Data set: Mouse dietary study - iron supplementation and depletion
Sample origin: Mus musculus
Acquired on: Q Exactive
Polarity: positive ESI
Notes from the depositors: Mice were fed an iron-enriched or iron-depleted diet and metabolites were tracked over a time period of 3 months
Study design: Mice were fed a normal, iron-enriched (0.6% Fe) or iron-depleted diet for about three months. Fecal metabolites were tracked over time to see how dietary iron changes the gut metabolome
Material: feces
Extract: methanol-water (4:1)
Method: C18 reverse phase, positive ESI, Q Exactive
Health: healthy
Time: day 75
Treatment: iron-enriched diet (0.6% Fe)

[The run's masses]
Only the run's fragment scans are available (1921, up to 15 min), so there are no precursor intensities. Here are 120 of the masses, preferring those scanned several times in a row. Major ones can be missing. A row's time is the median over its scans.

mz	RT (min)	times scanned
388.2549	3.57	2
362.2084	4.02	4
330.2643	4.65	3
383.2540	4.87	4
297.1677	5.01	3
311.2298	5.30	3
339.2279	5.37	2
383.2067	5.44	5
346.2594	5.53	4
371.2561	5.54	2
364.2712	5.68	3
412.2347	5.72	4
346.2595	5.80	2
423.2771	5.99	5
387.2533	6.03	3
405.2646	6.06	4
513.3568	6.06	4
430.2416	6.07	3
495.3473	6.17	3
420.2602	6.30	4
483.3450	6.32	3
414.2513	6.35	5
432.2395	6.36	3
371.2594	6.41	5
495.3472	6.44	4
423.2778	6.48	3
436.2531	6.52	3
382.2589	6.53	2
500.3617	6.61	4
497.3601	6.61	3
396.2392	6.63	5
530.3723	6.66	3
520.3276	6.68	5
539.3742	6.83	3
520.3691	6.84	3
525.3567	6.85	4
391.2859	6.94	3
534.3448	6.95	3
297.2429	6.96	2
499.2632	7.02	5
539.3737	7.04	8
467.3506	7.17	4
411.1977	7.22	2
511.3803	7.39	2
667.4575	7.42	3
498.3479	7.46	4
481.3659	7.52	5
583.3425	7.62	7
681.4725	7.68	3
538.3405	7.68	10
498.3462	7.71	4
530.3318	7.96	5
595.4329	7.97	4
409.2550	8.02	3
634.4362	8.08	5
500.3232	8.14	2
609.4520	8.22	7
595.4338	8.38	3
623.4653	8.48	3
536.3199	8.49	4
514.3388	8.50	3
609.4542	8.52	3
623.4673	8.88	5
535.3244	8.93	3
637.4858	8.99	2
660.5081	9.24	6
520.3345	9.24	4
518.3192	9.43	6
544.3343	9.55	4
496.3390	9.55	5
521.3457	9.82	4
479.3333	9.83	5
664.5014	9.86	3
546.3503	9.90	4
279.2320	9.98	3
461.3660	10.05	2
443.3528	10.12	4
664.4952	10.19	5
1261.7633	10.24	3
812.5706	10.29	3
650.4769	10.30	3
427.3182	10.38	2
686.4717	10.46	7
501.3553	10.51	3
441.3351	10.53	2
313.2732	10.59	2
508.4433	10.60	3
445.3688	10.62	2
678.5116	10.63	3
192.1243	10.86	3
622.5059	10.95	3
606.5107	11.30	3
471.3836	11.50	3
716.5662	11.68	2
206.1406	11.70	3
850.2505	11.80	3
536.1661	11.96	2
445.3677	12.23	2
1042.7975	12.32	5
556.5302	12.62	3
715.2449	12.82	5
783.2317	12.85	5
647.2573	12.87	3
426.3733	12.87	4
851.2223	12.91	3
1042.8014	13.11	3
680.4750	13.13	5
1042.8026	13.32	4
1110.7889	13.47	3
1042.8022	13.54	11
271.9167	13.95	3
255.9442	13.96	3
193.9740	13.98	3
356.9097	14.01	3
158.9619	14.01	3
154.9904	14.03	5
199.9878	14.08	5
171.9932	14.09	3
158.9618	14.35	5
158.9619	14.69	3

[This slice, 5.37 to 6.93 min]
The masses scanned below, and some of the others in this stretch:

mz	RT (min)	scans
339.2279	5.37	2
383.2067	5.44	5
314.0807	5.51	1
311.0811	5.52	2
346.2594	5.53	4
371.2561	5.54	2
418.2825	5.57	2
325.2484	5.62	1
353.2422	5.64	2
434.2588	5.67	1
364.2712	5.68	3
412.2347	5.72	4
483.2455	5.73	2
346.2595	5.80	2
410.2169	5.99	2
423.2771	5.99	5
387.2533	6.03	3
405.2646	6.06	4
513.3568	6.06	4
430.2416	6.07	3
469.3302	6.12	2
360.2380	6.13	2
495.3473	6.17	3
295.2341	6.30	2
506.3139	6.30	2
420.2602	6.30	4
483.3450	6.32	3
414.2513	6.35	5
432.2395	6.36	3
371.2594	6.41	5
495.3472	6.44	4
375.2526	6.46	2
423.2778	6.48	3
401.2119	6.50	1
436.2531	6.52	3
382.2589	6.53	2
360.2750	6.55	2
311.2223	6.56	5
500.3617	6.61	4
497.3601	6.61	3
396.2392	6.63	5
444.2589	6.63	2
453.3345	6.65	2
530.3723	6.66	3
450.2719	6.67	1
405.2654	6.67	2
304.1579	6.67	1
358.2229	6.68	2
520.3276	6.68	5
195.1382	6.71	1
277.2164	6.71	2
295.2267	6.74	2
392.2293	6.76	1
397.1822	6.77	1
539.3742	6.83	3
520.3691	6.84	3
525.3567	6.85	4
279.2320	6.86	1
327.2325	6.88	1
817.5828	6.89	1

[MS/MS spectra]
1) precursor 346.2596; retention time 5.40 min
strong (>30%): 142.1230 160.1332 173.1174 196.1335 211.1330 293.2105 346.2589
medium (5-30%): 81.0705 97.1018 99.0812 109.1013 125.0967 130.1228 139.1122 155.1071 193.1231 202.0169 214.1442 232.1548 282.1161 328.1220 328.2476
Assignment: Likely formula C18H35NO5 ([M+H]+, ion C18H36NO5+). Estimated probability 0.86.
Assigned peaks: 81.0705: C6H9+ | 97.1018: C7H13+ | 99.0812: C6H11O+ | 109.1013: C8H13+ | 125.0967: C8H13O+ | 130.1228: C7H16NO+ | 139.1122: C9H15O+ | 142.1230: C8H16NO+ | 155.1071: C9H15O2+ | 160.1332: C8H18NO2+ | 173.1174: C9H17O3+ | 214.1442: C11H20NO3+ | 232.1548: C11H22NO4+ | 346.2589: precursor

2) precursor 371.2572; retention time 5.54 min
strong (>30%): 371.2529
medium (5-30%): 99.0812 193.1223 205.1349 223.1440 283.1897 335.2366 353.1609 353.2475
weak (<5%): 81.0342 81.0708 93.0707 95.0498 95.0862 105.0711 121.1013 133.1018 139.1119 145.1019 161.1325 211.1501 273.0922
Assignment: Neutral losses: H2O to 353.2475, 2 H2O to 335.2366. By mass alone: 161.1325 C12H17+, 145.1019 C11H13+, 133.1018 C10H13+, 121.1013 C9H13+, 99.0812 C6H11O+, 95.0862 C7H11+, 95.0498 C6H7O+, 93.0707 C7H9+, 81.0708 C6H9+, 81.0342 C5H5O+. No confident formula. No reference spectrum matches.

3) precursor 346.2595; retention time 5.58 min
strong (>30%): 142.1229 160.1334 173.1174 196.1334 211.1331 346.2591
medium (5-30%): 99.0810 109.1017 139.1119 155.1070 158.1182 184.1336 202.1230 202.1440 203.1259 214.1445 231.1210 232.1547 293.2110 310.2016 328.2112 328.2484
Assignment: Likely formula C18H35NO5 ([M+H]+, ion C18H36NO5+). Estimated probability 0.84.
Assigned peaks: 99.0810: C6H11O+ | 109.1017: C8H13+ | 139.1119: C9H15O+ | 142.1229: C8H16NO+ | 155.1070: C9H15O2+ | 158.1182: C8H16NO2+ | 160.1334: C8H18NO2+ | 173.1174: C9H17O3+ | 184.1336: C10H18NO2+ | 202.1440: C10H20NO3+ | 214.1445: C11H20NO3+ | 232.1547: C11H22NO4+ | 293.2110: C18H29O3+ (2 H2O + NH3 lost) | 328.2484: C18H34NO4+ (H2O lost) | 346.2591: precursor

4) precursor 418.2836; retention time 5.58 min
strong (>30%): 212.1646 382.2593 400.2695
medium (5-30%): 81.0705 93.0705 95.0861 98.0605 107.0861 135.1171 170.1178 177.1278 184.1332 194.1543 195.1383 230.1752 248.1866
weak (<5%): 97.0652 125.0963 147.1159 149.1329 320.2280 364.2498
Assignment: By mass alone: 135.1171 C10H15+, 107.0861 C8H11+, 98.0605 C5H8NO+, 95.0861 C7H11+, 93.0705 C7H9+, 81.0705 C6H9+. No confident formula. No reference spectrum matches.

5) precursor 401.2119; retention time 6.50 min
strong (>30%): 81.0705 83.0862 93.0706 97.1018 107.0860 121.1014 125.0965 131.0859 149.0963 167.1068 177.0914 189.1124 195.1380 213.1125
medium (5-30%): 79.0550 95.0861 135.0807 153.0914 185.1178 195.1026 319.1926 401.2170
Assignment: By mass alone: 131.0859 C10H11+, 125.0965 C8H13O+, 121.1014 C9H13+, 107.0860 C8H11+, 97.1018 C7H13+, 95.0861 C7H11+, 93.0706 C7H9+, 83.0862 C6H11+, 81.0705 C6H9+, 79.0550 C6H7+. Formula candidates: C19H33N2O5S+, score 0.09. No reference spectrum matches.

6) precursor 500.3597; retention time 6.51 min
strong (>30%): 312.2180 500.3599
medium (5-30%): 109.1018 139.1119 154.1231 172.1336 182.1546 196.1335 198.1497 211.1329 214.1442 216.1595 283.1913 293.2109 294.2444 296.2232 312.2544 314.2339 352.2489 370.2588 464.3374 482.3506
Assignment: Tentative composition C27H50NO7+. Estimated probability 0.89.
Assigned peaks: 109.1018: C8H13+ | 139.1119: C9H15O+ | 154.1231: C9H16NO+ | 172.1336: C9H18NO2+ | 182.1546: C11H20NO+ | 196.1335: C11H18NO2+ | 198.1497: C11H20NO2+ | 211.1329: C12H19O3+ | 214.1442: C11H20NO3+ | 216.1595: C11H22NO3+ | 283.1913: C16H27O4+ | 293.2109: C18H29O3+ | 294.2444: C18H32NO2+ | 296.2232: C17H30NO3+ | 312.2180: C17H30NO4+ | 312.2544: C18H34NO3+ | 314.2339: C17H32NO4+ | 352.2489: C20H34NO4+ | 370.2588: C20H36NO5+ | 464.3374: C27H46NO5+ (2 H2O lost) | 482.3506: C27H48NO6+ (H2O lost) | 500.3599: precursor

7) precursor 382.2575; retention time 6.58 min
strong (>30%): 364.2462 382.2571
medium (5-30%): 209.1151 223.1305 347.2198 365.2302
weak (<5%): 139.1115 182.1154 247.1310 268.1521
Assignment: Tentative composition C19H37NNaO5+. Estimated probability 0.64.
Assigned peaks: 209.1151: C10H18NaO3+ | 223.1305: C11H20NaO3+ | 364.2462: C19H35NNaO4+ (H2O lost) | 365.2302: C19H34NaO5+ (NH3 lost) | 382.2571: precursor

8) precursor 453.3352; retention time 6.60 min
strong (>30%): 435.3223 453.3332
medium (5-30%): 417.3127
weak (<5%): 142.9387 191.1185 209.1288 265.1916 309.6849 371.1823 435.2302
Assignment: Tentative composition C25H45N2O5+. Estimated probability 0.74.
Assigned peaks: 209.1288: C11H17N2O2+ | 265.1916: C15H25N2O2+ | 417.3127: C25H41N2O3+ (2 H2O lost) | 435.3223: C25H43N2O4+ (H2O lost) | 453.3332: precursor

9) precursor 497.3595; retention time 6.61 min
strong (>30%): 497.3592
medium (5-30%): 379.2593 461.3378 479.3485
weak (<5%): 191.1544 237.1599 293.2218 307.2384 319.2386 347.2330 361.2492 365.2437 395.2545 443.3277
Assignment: Tentative composition C27H49N2O6+. This scan alone may not settle the call. Estimated probability 0.73.
Assigned peaks: 191.1544: C12H19N2+ | 237.1599: C13H21N2O2+ | 365.2437: C20H33N2O4+ | 379.2593: C21H35N2O4+ | 443.3277: C27H43N2O3+ (3 H2O lost) | 461.3378: C27H45N2O4+ (2 H2O lost) | 479.3485: C27H47N2O5+ (H2O lost) | 497.3592: precursor

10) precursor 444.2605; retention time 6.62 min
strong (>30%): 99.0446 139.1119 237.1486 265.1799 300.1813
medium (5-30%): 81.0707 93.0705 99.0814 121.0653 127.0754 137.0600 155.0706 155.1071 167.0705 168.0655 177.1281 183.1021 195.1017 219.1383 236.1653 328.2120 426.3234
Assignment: Formula candidates: C22H38NO8+, score 0.73. Assuming C22H38NO8+: fragments: 328.2120 C17H30NO5+, 300.1813 C15H26NO5+, 265.1799 C16H25O3+, 237.1486 C14H21O3+, 236.1653 C14H22NO2+, 219.1383 C14H19O2+, 195.1017 C11H15O3+, 183.1021 C10H15O3+, 177.1281 C12H17O+, 168.0655 C8H10NO3+, 167.0705 C9H11O3+, 155.1071 C9H15O2+, 155.0706 C8H11O3+, 139.1119 C9H15O+, 137.0600 C8H9O2+, 127.0754 C7H11O2+, 121.0653 C8H9O+, 99.0814 C6H11O+, 99.0446 C5H7O2+, 93.0705 C7H9+, 81.0707 C6H9+. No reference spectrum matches.

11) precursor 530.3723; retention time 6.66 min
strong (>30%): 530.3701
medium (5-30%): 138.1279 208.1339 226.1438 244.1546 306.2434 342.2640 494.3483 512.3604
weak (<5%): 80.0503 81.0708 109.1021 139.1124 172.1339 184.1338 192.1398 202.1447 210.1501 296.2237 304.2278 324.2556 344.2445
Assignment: Tentative composition C28H52NO8+. Estimated probability 0.87.
Assigned peaks: 80.0503: C5H6N+ | 81.0708: C6H9+ | 109.1021: C8H13+ | 138.1279: C9H16N+ | 139.1124: C9H15O+ | 172.1339: C9H18NO2+ | 184.1338: C10H18NO2+ | 192.1398: C12H18NO+ | 202.1447: C10H20NO3+ | 208.1339: C12H18NO2+ | 210.1501: C12H20NO2+ | 226.1438: C12H20NO3+ | 244.1546: C12H22NO4+ | 296.2237: C17H30NO3+ | 306.2434: C19H32NO2+ | 324.2556: C19H34NO3+ | 342.2640: C19H36NO4+ | 344.2445: C18H34NO5+ | 494.3483: C28H48NO6+ (2 H2O lost) | 512.3604: C28H50NO7+ (H2O lost) | 530.3701: precursor

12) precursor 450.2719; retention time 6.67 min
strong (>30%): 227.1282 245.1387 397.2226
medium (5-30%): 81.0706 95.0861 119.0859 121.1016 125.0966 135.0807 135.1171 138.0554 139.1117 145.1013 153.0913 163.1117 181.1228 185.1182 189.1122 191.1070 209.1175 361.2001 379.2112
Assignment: Tentative composition C21H40NO9+. Estimated probability 0.90.
Assigned peaks: 81.0706: C6H9+ | 95.0861: C7H11+ | 119.0859: C9H11+ | 121.1016: C9H13+ | 125.0966: C8H13O+ | 135.0807: C9H11O+ | 135.1171: C10H15+ | 139.1117: C9H15O+ | 145.1013: C11H13+ | 153.0913: C9H13O2+ | 163.1117: C11H15O+ | 181.1228: C11H17O2+ | 185.1182: C10H17O3+ | 189.1122: C9H17O4+ | 191.1070: C12H15O2+ | 209.1175: C12H17O3+ | 227.1282: C12H19O4+ | 245.1387: C12H21O5+ | 397.2226: C21H33O7+ (2 H2O + NH3 lost)

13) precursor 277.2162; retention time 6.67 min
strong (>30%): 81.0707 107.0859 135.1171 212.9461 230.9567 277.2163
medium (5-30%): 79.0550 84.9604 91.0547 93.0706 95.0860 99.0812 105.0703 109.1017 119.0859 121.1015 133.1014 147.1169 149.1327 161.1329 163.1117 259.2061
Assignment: Ion formula C18H29O2+; adduct and structure open. Estimated probability 1.00.
Assigned peaks: 79.0550: C6H7+ | 81.0707: C6H9+ | 91.0547: C7H7+ | 93.0706: C7H9+ | 95.0860: C7H11+ | 99.0812: C6H11O+ | 105.0703: C8H9+ | 107.0859: C8H11+ | 109.1017: C8H13+ | 119.0859: C9H11+ | 121.1015: C9H13+ | 133.1014: C10H13+ | 135.1171: C10H15+ | 147.1169: C11H15+ | 149.1327: C11H17+ | 161.1329: C12H17+ | 163.1117: C11H15O+ | 259.2061: C18H27O+ (H2O lost) | 277.2163: precursor

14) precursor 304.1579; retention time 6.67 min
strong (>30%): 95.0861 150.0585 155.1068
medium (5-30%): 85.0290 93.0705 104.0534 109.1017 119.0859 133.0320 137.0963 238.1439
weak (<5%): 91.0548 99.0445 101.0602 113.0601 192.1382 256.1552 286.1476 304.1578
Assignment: Likely formula C14H25NO4S ([M+H]+, ion C14H26NO4S+). Estimated probability 0.99. Likely class: Carboxylic acids and derivatives.
Assigned peaks: 85.0290: C4H5O2+ | 93.0705: C7H9+ | 95.0861: C7H11+ | 104.0534: C4H10NS+ | 109.1017: C8H13+ | 119.0859: C9H11+ | 133.0320: C5H9O2S+ | 137.0963: C9H13O+ | 150.0585: C5H12NO2S+ | 155.1068: C9H15O2+ | 238.1439: C13H20NO3+ | 286.1476: C14H24NO3S+ (H2O lost) | 304.1578: precursor
Structure candidates for C14H25NO4S [M+H]+, most likely first: CCCCCC(=O)CCC(=O)NC(CCSC)C(=O)O (in silico), p=11% | CSCCC(NC(=O)CCC(=O)CCC(C)C)C(=O)O (in silico), p=6% | other, p=83%

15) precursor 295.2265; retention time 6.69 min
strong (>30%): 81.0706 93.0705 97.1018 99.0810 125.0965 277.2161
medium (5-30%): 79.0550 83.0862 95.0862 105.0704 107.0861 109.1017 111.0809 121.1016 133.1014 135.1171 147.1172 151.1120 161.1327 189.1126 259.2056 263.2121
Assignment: Ion formula C18H31O3+; adduct and structure open. Estimated probability 1.00.
Assigned peaks: 79.0550: C6H7+ | 81.0706: C6H9+ | 83.0862: C6H11+ | 93.0705: C7H9+ | 95.0862: C7H11+ | 97.1018: C7H13+ | 99.0810: C6H11O+ | 105.0704: C8H9+ | 107.0861: C8H11+ | 109.1017: C8H13+ | 111.0809: C7H11O+ | 121.1016: C9H13+ | 125.0965: C8H13O+ | 133.1014: C10H13+ | 135.1171: C10H15+ | 147.1172: C11H15+ | 151.1120: C10H15O+ | 161.1327: C12H17+ | 259.2056: C18H27O+ (2 H2O lost) | 277.2161: C18H29O2+ (H2O lost)

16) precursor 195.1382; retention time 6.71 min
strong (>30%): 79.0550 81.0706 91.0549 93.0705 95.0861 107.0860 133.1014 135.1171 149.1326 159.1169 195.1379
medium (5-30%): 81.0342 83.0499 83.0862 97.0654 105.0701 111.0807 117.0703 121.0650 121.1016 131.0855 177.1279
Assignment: Ion formula C12H19O2+; adduct and structure open. Estimated probability 1.00.
Assigned peaks: 79.0550: C6H7+ | 81.0342: C5H5O+ | 81.0706: C6H9+ | 83.0499: C5H7O+ | 83.0862: C6H11+ | 91.0549: C7H7+ | 93.0705: C7H9+ | 95.0861: C7H11+ | 97.0654: C6H9O+ (C6H10O lost) | 105.0701: C8H9+ (C4H10O2 lost) | 107.0860: C8H11+ (C4H8O2 lost) | 111.0807: C7H11O+ (C5H8O lost) | 117.0703: C9H9+ | 121.0650: C8H9O+ (C4H10O lost) | 121.1016: C9H13+ (C3H6O2 lost) | 131.0855: C10H11+ | 133.1014: C10H13+ (C2H6O2 lost) | 135.1171: C10H15+ (C2H4O2 lost) | 149.1326: C11H17+ (CH2O2 lost) | 159.1169: C12H15+ (2 H2O lost) | 177.1279: C12H17O+ (H2O lost) | 195.1379: precursor

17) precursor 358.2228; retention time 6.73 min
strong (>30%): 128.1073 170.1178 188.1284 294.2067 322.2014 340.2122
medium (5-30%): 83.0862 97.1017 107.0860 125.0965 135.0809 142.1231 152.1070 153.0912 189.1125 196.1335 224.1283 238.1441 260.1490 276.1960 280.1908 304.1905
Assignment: Ion formula C18H32NO6+; adduct and structure open. Estimated probability 0.99.
Assigned peaks: 83.0862: C6H11+ | 97.1017: C7H13+ | 107.0860: C8H11+ | 125.0965: C8H13O+ | 128.1073: C7H14NO+ | 135.0809: C9H11O+ | 142.1231: C8H16NO+ | 152.1070: C9H14NO+ | 153.0912: C9H13O2+ | 170.1178: C9H16NO2+ | 188.1284: C9H18NO3+ | 189.1125: C9H17O4+ | 196.1335: C11H18NO2+ | 224.1283: C12H18NO3+ | 238.1441: C13H20NO3+ | 276.1960: C17H26NO2+ | 280.1908: C16H26NO3+ (C2H6O3 lost) | 294.2067: C17H28NO3+ (CH2O2 + H2O lost) | 304.1905: C18H26NO3+ (3 H2O lost) | 322.2014: C18H28NO4+ (2 H2O lost) | 340.2122: C18H30NO5+ (H2O lost)

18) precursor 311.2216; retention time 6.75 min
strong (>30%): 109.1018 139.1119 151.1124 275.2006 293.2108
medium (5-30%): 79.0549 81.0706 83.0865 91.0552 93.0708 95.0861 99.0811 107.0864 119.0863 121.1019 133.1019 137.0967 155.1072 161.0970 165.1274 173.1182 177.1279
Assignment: Ion formula C18H31O4+; adduct and structure open. Estimated probability 1.00. Likely class: Fatty Acyls.
Assigned peaks: 79.0549: C6H7+ | 81.0706: C6H9+ | 83.0865: C6H11+ | 91.0552: C7H7+ | 93.0708: C7H9+ | 95.0861: C7H11+ | 99.0811: C6H11O+ | 107.0864: C8H11+ | 109.1018: C8H13+ | 119.0863: C9H11+ | 121.1019: C9H13+ | 133.1019: C10H13+ | 137.0967: C9H13O+ | 139.1119: C9H15O+ | 151.1124: C10H15O+ | 155.1072: C9H15O2+ | 161.0970: C11H13O+ | 165.1274: C11H17O+ | 173.1182: C9H17O3+ | 177.1279: C12H17O+ | 275.2006: C18H27O2+ (2 H2O lost)

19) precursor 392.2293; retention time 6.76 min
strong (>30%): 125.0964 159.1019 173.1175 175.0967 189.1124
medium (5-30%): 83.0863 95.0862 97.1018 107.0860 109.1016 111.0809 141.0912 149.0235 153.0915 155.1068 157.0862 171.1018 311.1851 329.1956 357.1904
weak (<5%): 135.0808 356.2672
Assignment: Likely formula C18H30O8 ([M+NH4]+, ion C18H34NO8+). Estimated probability 0.97.
Assigned peaks: 83.0863: C6H11+ | 95.0862: C7H11+ | 97.1018: C7H13+ | 107.0860: C8H11+ | 109.1016: C8H13+ | 111.0809: C7H11O+ | 125.0964: C8H13O+ | 141.0912: C8H13O2+ | 149.0235: C8H5O3+ | 153.0915: C9H13O2+ | 155.1068: C9H15O2+ | 157.0862: C8H13O3+ | 159.1019: C8H15O3+ | 171.1018: C9H15O3+ | 173.1175: C9H17O3+ | 175.0967: C8H15O4+ | 189.1124: C9H17O4+
Structure candidates for C18H30O8 [M+NH4]+, most likely first: O=C(O)CCCCCCCC(=O)OCOC(=O)CCCCCCC(=O)O (in silico), p=22% | 9-(8-carboxyoctanoylperoxy)-9-oxononanoic acid, O=C(O)CCCCCCCC(=O)OOC(=O)CCCCCCCC(=O)O, p=6% | other, p=72%

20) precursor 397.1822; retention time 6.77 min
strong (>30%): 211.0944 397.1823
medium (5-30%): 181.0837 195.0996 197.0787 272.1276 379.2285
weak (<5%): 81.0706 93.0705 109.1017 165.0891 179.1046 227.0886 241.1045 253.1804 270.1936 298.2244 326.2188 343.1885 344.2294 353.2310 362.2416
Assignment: By mass alone: 93.0705 C7H9+, 81.0706 C6H9+. No confident formula. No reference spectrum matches.

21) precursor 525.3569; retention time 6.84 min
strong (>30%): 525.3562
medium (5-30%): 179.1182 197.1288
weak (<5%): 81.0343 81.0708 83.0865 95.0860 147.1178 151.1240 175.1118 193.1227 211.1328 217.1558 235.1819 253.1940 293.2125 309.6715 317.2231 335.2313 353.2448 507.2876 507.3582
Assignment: By mass alone: 151.1240 C9H15N2+, 95.0860 C7H11+, 81.0708 C6H9+, 81.0343 C5H5O+. No confident formula. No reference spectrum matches.

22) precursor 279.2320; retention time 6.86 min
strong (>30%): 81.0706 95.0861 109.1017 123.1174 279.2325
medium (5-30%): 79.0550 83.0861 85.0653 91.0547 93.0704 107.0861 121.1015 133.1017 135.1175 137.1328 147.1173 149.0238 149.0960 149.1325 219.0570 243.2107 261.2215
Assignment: Tentative: FA 18:3 (C18H30O2, [M+H]+). Class: fatty acid.
Assigned peaks: 79.0550: C6H7+ | 81.0706: C6H9+ | 83.0861: C6H11+ | 85.0653: C5H9O+ | 93.0704: C7H9+ | 95.0861: C7H11+ | 107.0861: C8H11+ | 109.1017: C8H13+ | 121.1015: C9H13+ | 123.1174: C9H15+ | 133.1017: C10H13+ | 135.1175: C10H15+ | 137.1328: C10H17+ | 147.1173: C11H15+ | 149.0960: C10H13O+ | 149.1325: C11H17+ | 261.2215: C18H29O+ (H2O lost) | 279.2325: precursor

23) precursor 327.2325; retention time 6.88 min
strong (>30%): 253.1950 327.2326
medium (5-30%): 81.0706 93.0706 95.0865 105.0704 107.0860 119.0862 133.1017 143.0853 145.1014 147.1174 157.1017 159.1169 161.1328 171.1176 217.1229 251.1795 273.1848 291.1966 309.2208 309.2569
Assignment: Ion formula C22H31O2+; adduct and structure open. Estimated probability 0.99.
Assigned peaks: 81.0706: C6H9+ | 93.0706: C7H9+ | 95.0865: C7H11+ | 105.0704: C8H9+ | 107.0860: C8H11+ | 119.0862: C9H11+ | 133.1017: C10H13+ | 143.0853: C11H11+ | 145.1014: C11H13+ | 147.1174: C11H15+ | 157.1017: C12H13+ | 159.1169: C12H15+ | 161.1328: C12H17+ | 171.1176: C13H15+ | 217.1229: C14H17O2+ | 251.1795: C19H23+ (C3H8O2 lost) | 253.1950: C19H25+ (C3H6O2 lost) | 273.1848: C18H25O2+ (C4H6 lost) | 327.2326: precursor

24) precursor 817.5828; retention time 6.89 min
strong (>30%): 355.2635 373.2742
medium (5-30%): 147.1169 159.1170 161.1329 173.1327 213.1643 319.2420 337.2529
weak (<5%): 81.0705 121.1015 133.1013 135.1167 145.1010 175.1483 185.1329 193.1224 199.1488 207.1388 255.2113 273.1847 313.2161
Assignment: Ion formula C48H81O10+; adduct and structure open. Estimated probability 1.00. Likely class: Steroids and steroid derivatives.
Assigned peaks: 81.0705: C6H9+ | 133.1013: C10H13+ | 145.1010: C11H13+ | 147.1169: C11H15+ | 159.1170: C12H15+ | 161.1329: C12H17+ | 173.1327: C13H17+ | 199.1488: C15H19+ | 213.1643: C16H21+ | 313.2161: C21H29O2+ | 319.2420: C24H31+ | 337.2529: C24H33O+ | 355.2635: C24H35O2+ | 373.2742: C24H37O3+

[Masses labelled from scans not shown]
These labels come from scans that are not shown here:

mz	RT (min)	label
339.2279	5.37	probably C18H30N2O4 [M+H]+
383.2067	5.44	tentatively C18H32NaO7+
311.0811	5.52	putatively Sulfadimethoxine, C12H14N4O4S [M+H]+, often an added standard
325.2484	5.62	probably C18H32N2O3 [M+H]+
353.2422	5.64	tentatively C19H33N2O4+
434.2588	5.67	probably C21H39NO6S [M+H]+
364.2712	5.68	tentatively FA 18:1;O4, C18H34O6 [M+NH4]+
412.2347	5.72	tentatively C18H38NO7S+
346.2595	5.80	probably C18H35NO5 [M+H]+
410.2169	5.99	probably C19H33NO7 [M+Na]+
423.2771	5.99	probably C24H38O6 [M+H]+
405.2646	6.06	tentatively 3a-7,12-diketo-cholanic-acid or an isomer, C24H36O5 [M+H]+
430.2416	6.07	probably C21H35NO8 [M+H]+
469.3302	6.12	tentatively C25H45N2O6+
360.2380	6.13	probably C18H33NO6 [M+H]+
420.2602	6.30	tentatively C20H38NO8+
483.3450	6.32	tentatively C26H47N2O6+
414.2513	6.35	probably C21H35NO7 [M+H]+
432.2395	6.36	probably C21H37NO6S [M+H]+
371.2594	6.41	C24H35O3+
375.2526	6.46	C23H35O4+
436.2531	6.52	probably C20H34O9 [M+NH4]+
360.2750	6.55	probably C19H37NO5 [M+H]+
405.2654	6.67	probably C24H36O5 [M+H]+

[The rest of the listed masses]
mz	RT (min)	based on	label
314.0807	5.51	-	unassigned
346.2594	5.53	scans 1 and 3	probably C18H35NO5 [M+H]+
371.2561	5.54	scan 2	unassigned
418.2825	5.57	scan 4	unassigned
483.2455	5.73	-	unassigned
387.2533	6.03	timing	probably [M+H-H2O]+ of the molecule that gives 405.2646 (tentatively 3a-7,12-diketo-cholanic-acid or an isomer)
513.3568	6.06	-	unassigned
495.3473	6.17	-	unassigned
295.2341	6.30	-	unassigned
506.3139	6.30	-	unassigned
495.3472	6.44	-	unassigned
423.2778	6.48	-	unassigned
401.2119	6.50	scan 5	unassigned
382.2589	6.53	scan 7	tentatively C19H37NNaO5+
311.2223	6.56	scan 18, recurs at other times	C18H31O4+ (perhaps background, or a peak's tail)
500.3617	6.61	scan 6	tentatively C27H50NO7+
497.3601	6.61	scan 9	tentatively C27H49N2O6+
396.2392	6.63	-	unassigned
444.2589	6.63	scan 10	unassigned
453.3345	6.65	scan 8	tentatively C25H45N2O5+
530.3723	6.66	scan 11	tentatively C28H52NO8+
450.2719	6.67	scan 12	tentatively C21H40NO9+
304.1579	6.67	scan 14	probably C14H25NO4S [M+H]+
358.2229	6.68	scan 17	C18H32NO6+
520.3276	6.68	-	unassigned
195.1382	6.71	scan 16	C12H19O2+
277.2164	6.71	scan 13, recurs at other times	C18H29O2+ (perhaps background, or a peak's tail)
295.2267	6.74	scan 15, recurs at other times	C18H31O3+ (perhaps background, or a peak's tail)
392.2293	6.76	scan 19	probably C18H30O8 [M+NH4]+
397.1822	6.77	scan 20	unassigned
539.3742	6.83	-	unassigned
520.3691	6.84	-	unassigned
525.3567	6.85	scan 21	unassigned
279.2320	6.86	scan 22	tentatively FA 18:3 or an isomer, C18H30O2 [M+H]+
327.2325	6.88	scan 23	C22H31O2+
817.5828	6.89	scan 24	C48H81O10+

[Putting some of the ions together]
- At 6.06 min, 2 masses probably come from one molecule, tentatively 3a-7,12-diketo-cholanic-acid or an isomer (C24H36O5): 405.2646 [M+H]+ and 387.2533 [M+H-H2O]+.